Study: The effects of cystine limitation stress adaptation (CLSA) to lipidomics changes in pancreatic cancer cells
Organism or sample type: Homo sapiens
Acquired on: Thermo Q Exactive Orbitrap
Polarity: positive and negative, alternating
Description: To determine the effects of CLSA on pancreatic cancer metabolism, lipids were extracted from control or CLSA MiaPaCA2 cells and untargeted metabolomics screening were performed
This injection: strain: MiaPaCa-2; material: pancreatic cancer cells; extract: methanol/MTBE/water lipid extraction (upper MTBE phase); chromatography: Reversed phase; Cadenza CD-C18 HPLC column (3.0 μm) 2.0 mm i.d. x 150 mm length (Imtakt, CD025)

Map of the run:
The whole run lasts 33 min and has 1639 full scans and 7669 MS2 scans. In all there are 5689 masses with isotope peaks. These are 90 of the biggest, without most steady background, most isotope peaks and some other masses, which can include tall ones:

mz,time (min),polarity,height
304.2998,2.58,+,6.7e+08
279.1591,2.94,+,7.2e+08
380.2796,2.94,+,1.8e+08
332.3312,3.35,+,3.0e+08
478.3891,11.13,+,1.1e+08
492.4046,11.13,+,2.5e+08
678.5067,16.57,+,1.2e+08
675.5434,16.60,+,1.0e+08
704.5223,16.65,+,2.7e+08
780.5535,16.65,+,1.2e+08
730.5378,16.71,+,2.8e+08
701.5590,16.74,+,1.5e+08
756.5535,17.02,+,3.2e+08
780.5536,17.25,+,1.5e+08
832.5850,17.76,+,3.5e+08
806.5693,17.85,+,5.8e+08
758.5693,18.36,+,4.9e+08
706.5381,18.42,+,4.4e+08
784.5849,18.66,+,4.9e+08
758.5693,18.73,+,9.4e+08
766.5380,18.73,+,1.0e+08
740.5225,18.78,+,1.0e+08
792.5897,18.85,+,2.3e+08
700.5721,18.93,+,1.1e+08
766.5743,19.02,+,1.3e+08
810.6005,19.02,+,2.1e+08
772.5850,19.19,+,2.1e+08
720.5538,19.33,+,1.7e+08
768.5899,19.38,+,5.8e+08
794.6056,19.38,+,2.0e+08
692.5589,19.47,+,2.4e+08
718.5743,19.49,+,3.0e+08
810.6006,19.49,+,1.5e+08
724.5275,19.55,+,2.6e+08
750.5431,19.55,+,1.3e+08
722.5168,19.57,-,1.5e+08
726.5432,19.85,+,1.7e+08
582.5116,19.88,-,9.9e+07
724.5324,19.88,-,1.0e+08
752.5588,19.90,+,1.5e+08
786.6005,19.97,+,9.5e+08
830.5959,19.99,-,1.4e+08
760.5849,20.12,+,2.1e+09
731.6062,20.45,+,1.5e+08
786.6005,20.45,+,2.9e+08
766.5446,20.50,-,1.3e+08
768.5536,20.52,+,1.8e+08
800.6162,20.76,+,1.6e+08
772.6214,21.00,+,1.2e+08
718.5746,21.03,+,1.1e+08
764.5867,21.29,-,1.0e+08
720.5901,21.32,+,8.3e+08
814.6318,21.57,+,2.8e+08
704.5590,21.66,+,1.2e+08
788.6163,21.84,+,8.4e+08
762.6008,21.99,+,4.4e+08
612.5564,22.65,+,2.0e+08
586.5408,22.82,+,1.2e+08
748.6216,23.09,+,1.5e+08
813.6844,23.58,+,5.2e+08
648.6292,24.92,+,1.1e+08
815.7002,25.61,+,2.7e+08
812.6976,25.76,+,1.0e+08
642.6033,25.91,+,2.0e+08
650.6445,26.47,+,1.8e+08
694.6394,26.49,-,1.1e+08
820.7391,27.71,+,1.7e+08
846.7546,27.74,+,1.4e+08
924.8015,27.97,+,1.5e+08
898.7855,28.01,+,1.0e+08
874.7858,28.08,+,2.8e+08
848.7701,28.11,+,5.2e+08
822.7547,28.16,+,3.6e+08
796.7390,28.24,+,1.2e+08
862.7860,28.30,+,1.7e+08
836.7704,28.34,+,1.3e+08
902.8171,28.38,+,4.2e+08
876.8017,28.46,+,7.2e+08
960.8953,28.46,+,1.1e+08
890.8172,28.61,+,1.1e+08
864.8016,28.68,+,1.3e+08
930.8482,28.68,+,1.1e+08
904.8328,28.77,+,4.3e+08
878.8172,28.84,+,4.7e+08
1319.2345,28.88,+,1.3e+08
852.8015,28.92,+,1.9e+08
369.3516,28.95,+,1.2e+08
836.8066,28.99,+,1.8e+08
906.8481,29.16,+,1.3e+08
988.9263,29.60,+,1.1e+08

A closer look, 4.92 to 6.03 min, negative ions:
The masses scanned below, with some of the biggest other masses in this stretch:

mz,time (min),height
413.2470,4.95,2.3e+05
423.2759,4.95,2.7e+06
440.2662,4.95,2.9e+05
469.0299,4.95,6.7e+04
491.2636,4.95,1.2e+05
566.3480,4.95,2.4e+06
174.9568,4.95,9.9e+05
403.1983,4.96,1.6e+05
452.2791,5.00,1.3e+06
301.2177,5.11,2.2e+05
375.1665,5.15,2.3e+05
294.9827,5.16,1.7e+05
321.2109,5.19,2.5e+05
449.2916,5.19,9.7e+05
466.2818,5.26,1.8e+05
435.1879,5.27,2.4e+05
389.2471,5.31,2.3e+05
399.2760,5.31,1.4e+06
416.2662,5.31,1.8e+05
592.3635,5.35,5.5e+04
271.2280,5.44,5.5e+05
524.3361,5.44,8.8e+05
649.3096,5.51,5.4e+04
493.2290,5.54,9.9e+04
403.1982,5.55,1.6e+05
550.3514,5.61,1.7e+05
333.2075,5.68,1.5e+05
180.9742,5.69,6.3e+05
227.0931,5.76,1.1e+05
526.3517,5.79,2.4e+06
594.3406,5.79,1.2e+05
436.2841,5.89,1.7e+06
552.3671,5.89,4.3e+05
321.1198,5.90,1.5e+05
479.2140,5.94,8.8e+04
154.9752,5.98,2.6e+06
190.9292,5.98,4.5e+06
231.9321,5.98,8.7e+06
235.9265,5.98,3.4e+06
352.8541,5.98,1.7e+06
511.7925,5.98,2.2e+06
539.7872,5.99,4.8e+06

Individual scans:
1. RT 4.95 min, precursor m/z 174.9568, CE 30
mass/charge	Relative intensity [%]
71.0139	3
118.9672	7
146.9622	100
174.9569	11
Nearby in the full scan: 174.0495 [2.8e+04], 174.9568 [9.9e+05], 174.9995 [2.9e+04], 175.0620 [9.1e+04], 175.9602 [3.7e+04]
Likely inorganic or metal-containing ion. Confidence 0.80.

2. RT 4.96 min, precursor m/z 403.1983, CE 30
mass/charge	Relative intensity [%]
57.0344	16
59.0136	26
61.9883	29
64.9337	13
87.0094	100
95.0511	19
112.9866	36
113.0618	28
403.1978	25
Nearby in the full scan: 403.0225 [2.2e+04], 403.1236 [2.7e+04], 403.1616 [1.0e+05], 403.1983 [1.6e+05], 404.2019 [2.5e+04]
Ion formula probably C19H31O9-. This spectrum alone may not be enough to confirm it. Confidence 0.67.
Peak formulas, by exact mass:
- 403.1978 C19H31O9- (precursor)
- 113.0618 C6H9O2-
- 95.0511 C6H7O-
- 87.0094 C3H3O3-
- 59.0136 C2H3O2-
- 57.0344 C3H5O-

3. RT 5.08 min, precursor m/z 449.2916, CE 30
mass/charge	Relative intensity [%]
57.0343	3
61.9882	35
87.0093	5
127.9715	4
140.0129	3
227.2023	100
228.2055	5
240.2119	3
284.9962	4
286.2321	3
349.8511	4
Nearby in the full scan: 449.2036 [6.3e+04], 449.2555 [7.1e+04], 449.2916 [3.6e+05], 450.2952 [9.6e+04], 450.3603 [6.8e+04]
Ion formula probably C26H41O6-. A better scan would help confirm this. Confidence 0.73.
Peak formulas, by exact mass:
- 227.2023 C14H27O2-
- 87.0093 C3H3O3-

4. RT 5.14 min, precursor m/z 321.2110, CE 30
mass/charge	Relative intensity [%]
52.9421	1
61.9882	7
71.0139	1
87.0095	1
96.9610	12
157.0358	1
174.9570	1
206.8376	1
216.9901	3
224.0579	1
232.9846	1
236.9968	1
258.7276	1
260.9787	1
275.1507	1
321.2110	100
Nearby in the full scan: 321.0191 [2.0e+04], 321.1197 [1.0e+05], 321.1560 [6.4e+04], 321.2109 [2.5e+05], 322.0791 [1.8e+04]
Ion formula probably C16H33O4S-. This spectrum alone may not be enough to confirm it. Confidence 0.77.
Peak formulas, by exact mass:
- 321.2110 C16H33O4S- (precursor)
- 96.9610 HO4S-
- 87.0095 C3H3O3-
- 71.0139 C3H3O2-

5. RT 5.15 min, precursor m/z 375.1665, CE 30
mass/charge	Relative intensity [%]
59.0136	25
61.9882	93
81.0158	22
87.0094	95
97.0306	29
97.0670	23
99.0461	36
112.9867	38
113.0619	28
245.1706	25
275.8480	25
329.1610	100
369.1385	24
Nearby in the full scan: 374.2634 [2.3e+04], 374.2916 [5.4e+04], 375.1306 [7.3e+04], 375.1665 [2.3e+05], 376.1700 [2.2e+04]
Ion formula probably C17H27O9-. This spectrum alone may not be enough to confirm it. Confidence 0.53.
Peak formulas, by exact mass:
- 329.1610 C16H25O7-
- 113.0619 C6H9O2-
- 99.0461 C5H7O2-
- 87.0094 C3H3O3-
- 59.0136 C2H3O2-

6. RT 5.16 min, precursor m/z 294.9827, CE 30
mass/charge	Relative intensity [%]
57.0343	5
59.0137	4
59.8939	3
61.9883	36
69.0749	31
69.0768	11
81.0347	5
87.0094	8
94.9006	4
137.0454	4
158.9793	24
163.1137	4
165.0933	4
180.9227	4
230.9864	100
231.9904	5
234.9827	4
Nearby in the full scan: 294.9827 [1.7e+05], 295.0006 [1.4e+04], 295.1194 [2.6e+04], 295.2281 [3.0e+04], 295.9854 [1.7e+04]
Likely inorganic or metal-containing ion. Confidence 0.80.

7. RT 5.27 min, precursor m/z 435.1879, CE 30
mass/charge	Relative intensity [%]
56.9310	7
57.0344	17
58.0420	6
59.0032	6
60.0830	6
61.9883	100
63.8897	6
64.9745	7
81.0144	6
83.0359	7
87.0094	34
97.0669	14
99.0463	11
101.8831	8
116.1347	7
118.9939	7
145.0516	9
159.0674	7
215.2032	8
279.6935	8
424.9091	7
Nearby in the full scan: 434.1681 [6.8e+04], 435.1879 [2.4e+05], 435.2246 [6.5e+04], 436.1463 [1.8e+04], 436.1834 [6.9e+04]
By mass alone: 87.0094 C3H3O3-, 57.0344 C3H5O-.

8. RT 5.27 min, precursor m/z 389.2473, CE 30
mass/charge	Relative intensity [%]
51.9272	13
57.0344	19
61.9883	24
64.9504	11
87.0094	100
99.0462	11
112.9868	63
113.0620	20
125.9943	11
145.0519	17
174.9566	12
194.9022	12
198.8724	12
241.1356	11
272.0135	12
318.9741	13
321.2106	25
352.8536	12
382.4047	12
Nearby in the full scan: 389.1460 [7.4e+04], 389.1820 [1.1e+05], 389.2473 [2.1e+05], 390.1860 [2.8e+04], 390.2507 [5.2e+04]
By mass alone: 87.0094 C3H3O3-, 57.0344 C3H5O-. The spectrum may be mixed.

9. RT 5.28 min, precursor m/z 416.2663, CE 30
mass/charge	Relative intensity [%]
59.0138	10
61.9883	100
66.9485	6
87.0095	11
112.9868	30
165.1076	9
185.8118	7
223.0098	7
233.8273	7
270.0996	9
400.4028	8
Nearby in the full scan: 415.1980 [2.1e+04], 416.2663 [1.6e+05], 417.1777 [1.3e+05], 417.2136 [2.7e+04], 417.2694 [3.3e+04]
By mass alone: 87.0095 C3H3O3-, 59.0138 C2H3O2-.

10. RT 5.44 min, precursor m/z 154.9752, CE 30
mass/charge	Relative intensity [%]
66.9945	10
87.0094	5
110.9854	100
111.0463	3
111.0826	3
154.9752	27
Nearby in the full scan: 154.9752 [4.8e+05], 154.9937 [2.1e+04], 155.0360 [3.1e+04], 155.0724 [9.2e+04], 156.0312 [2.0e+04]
Losses from the precursor: CO2 to 110.9854. Formula candidates: C3H4ClO5-, score 0.24.

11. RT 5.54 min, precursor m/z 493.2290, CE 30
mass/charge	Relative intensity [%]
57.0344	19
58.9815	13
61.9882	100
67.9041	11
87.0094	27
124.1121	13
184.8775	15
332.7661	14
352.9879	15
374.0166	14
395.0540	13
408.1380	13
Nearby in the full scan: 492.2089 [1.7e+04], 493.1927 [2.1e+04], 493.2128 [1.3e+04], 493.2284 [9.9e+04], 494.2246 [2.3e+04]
By mass alone: 87.0094 C3H3O3-, 57.0344 C3H5O-.

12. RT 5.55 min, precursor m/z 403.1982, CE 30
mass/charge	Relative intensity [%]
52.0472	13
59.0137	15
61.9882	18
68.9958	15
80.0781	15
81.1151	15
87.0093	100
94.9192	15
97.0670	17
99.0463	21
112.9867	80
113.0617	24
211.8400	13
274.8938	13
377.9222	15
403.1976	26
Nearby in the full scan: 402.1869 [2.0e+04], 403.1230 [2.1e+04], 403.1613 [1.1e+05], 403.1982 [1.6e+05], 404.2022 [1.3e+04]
Ion formula probably C19H31O9-. This spectrum alone may not be enough to confirm it.

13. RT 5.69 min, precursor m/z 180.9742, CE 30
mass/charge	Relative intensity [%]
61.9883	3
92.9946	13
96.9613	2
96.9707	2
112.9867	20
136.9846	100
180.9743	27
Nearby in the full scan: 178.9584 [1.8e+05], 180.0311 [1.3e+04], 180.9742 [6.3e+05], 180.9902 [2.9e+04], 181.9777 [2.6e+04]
Likely inorganic or metal-containing ion. Confidence 0.80.

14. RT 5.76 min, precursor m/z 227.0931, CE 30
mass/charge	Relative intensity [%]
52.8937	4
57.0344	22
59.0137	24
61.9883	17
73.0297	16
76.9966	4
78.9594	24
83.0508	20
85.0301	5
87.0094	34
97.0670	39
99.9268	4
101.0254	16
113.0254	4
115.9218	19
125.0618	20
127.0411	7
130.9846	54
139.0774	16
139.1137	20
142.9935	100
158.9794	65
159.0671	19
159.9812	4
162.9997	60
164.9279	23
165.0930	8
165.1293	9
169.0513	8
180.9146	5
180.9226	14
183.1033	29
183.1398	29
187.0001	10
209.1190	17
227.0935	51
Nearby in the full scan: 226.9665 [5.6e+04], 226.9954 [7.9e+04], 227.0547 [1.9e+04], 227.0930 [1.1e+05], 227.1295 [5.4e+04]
Ion formula probably C11H15O5-. Another ion of the same compound would help confirm this. Some main peaks are unassigned, so the spectrum may be mixed. The spectrum may be mixed.

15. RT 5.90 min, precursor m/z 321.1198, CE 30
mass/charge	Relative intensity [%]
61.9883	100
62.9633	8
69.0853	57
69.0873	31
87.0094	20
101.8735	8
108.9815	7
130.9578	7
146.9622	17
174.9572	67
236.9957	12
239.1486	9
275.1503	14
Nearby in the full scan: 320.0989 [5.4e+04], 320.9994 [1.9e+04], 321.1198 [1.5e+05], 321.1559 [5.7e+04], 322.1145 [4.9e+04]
Ion formula probably C13H21O9-. Another ion of the same compound would help confirm this. Some main peaks are unassigned, so the spectrum may be mixed.

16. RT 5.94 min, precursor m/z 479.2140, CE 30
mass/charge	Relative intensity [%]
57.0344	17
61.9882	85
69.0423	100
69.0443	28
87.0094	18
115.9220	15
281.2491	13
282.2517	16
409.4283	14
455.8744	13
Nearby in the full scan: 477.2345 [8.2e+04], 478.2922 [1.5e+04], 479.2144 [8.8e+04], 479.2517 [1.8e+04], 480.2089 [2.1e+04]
By mass alone: 87.0094 C3H3O3-, 57.0344 C3H5O-.

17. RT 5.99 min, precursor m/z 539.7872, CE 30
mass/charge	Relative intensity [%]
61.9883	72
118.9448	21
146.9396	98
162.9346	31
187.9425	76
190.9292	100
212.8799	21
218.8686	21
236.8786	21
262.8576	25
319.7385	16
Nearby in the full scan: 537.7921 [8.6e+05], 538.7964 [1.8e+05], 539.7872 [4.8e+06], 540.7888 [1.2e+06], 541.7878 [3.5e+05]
Likely inorganic or metal-containing ion. Confidence 0.80.

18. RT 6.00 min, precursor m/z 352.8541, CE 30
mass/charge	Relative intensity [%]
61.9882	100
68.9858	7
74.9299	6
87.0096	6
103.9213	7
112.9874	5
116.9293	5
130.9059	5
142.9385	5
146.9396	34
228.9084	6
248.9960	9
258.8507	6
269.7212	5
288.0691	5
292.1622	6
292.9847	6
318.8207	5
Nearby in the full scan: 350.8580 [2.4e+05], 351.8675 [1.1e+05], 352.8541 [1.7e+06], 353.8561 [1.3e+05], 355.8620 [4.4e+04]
Likely inorganic or metal-containing ion. Confidence 0.65.

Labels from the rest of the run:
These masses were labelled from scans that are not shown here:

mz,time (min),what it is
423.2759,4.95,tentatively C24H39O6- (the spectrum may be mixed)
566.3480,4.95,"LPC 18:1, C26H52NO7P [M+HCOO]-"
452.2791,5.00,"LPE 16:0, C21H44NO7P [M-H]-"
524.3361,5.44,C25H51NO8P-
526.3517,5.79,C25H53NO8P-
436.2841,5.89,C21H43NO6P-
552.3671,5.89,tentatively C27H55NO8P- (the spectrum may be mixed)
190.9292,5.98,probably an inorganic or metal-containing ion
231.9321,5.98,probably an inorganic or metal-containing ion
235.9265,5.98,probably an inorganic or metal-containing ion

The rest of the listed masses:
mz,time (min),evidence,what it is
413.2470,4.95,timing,probably [M+Cl]- of the molecule that gives 423.2759 (tentatively C23H38O4)
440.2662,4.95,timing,probably [M+NO3]- of the molecule that gives 423.2759 (tentatively C23H38O4)
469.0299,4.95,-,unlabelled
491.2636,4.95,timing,probably [M+HCOO+HCOONa]- of the molecule that gives 423.2759 (tentatively C23H38O4)
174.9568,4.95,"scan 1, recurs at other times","probably an inorganic or metal-containing ion (perhaps background, or a peak's tail)"
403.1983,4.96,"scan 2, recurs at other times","tentatively C19H31O9- (perhaps background, or a peak's tail)"
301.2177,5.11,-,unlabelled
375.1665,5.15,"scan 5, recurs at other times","tentatively C17H27O9- (perhaps background, or a peak's tail)"
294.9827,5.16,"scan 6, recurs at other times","probably an inorganic or metal-containing ion (perhaps background, or a peak's tail)"
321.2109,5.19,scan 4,tentatively C16H33O4S-
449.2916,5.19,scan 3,tentatively C26H41O6-
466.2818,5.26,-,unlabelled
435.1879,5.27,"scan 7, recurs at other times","unlabelled (perhaps background, or a peak's tail)"
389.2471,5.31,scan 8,unlabelled
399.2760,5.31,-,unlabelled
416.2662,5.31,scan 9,unlabelled
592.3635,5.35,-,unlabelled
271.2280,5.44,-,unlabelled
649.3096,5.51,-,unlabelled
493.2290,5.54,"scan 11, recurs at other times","unlabelled (perhaps background, or a peak's tail)"
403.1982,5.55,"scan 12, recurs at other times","tentatively C19H31O9- (perhaps background, or a peak's tail)"
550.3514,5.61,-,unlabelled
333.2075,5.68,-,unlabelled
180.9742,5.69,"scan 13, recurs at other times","probably an inorganic or metal-containing ion (perhaps background, or a peak's tail)"
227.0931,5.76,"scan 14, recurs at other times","tentatively C11H15O5- (the spectrum may be mixed) (perhaps background, or a peak's tail)"
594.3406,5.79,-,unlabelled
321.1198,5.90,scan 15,tentatively C13H21O9- (the spectrum may be mixed)
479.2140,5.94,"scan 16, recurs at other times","unlabelled (perhaps background, or a peak's tail)"
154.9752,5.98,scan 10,unlabelled
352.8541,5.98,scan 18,probably an inorganic or metal-containing ion
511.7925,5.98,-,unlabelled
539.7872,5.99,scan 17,probably an inorganic or metal-containing ion

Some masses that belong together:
- At 4.95 min, 4 masses probably come from one molecule, C23H38O4: 423.2759 [M+HCOO]-, 413.2470 [M+Cl]-, 440.2662 [M+NO3]- and 491.2636 [M+HCOO+HCOONa]-.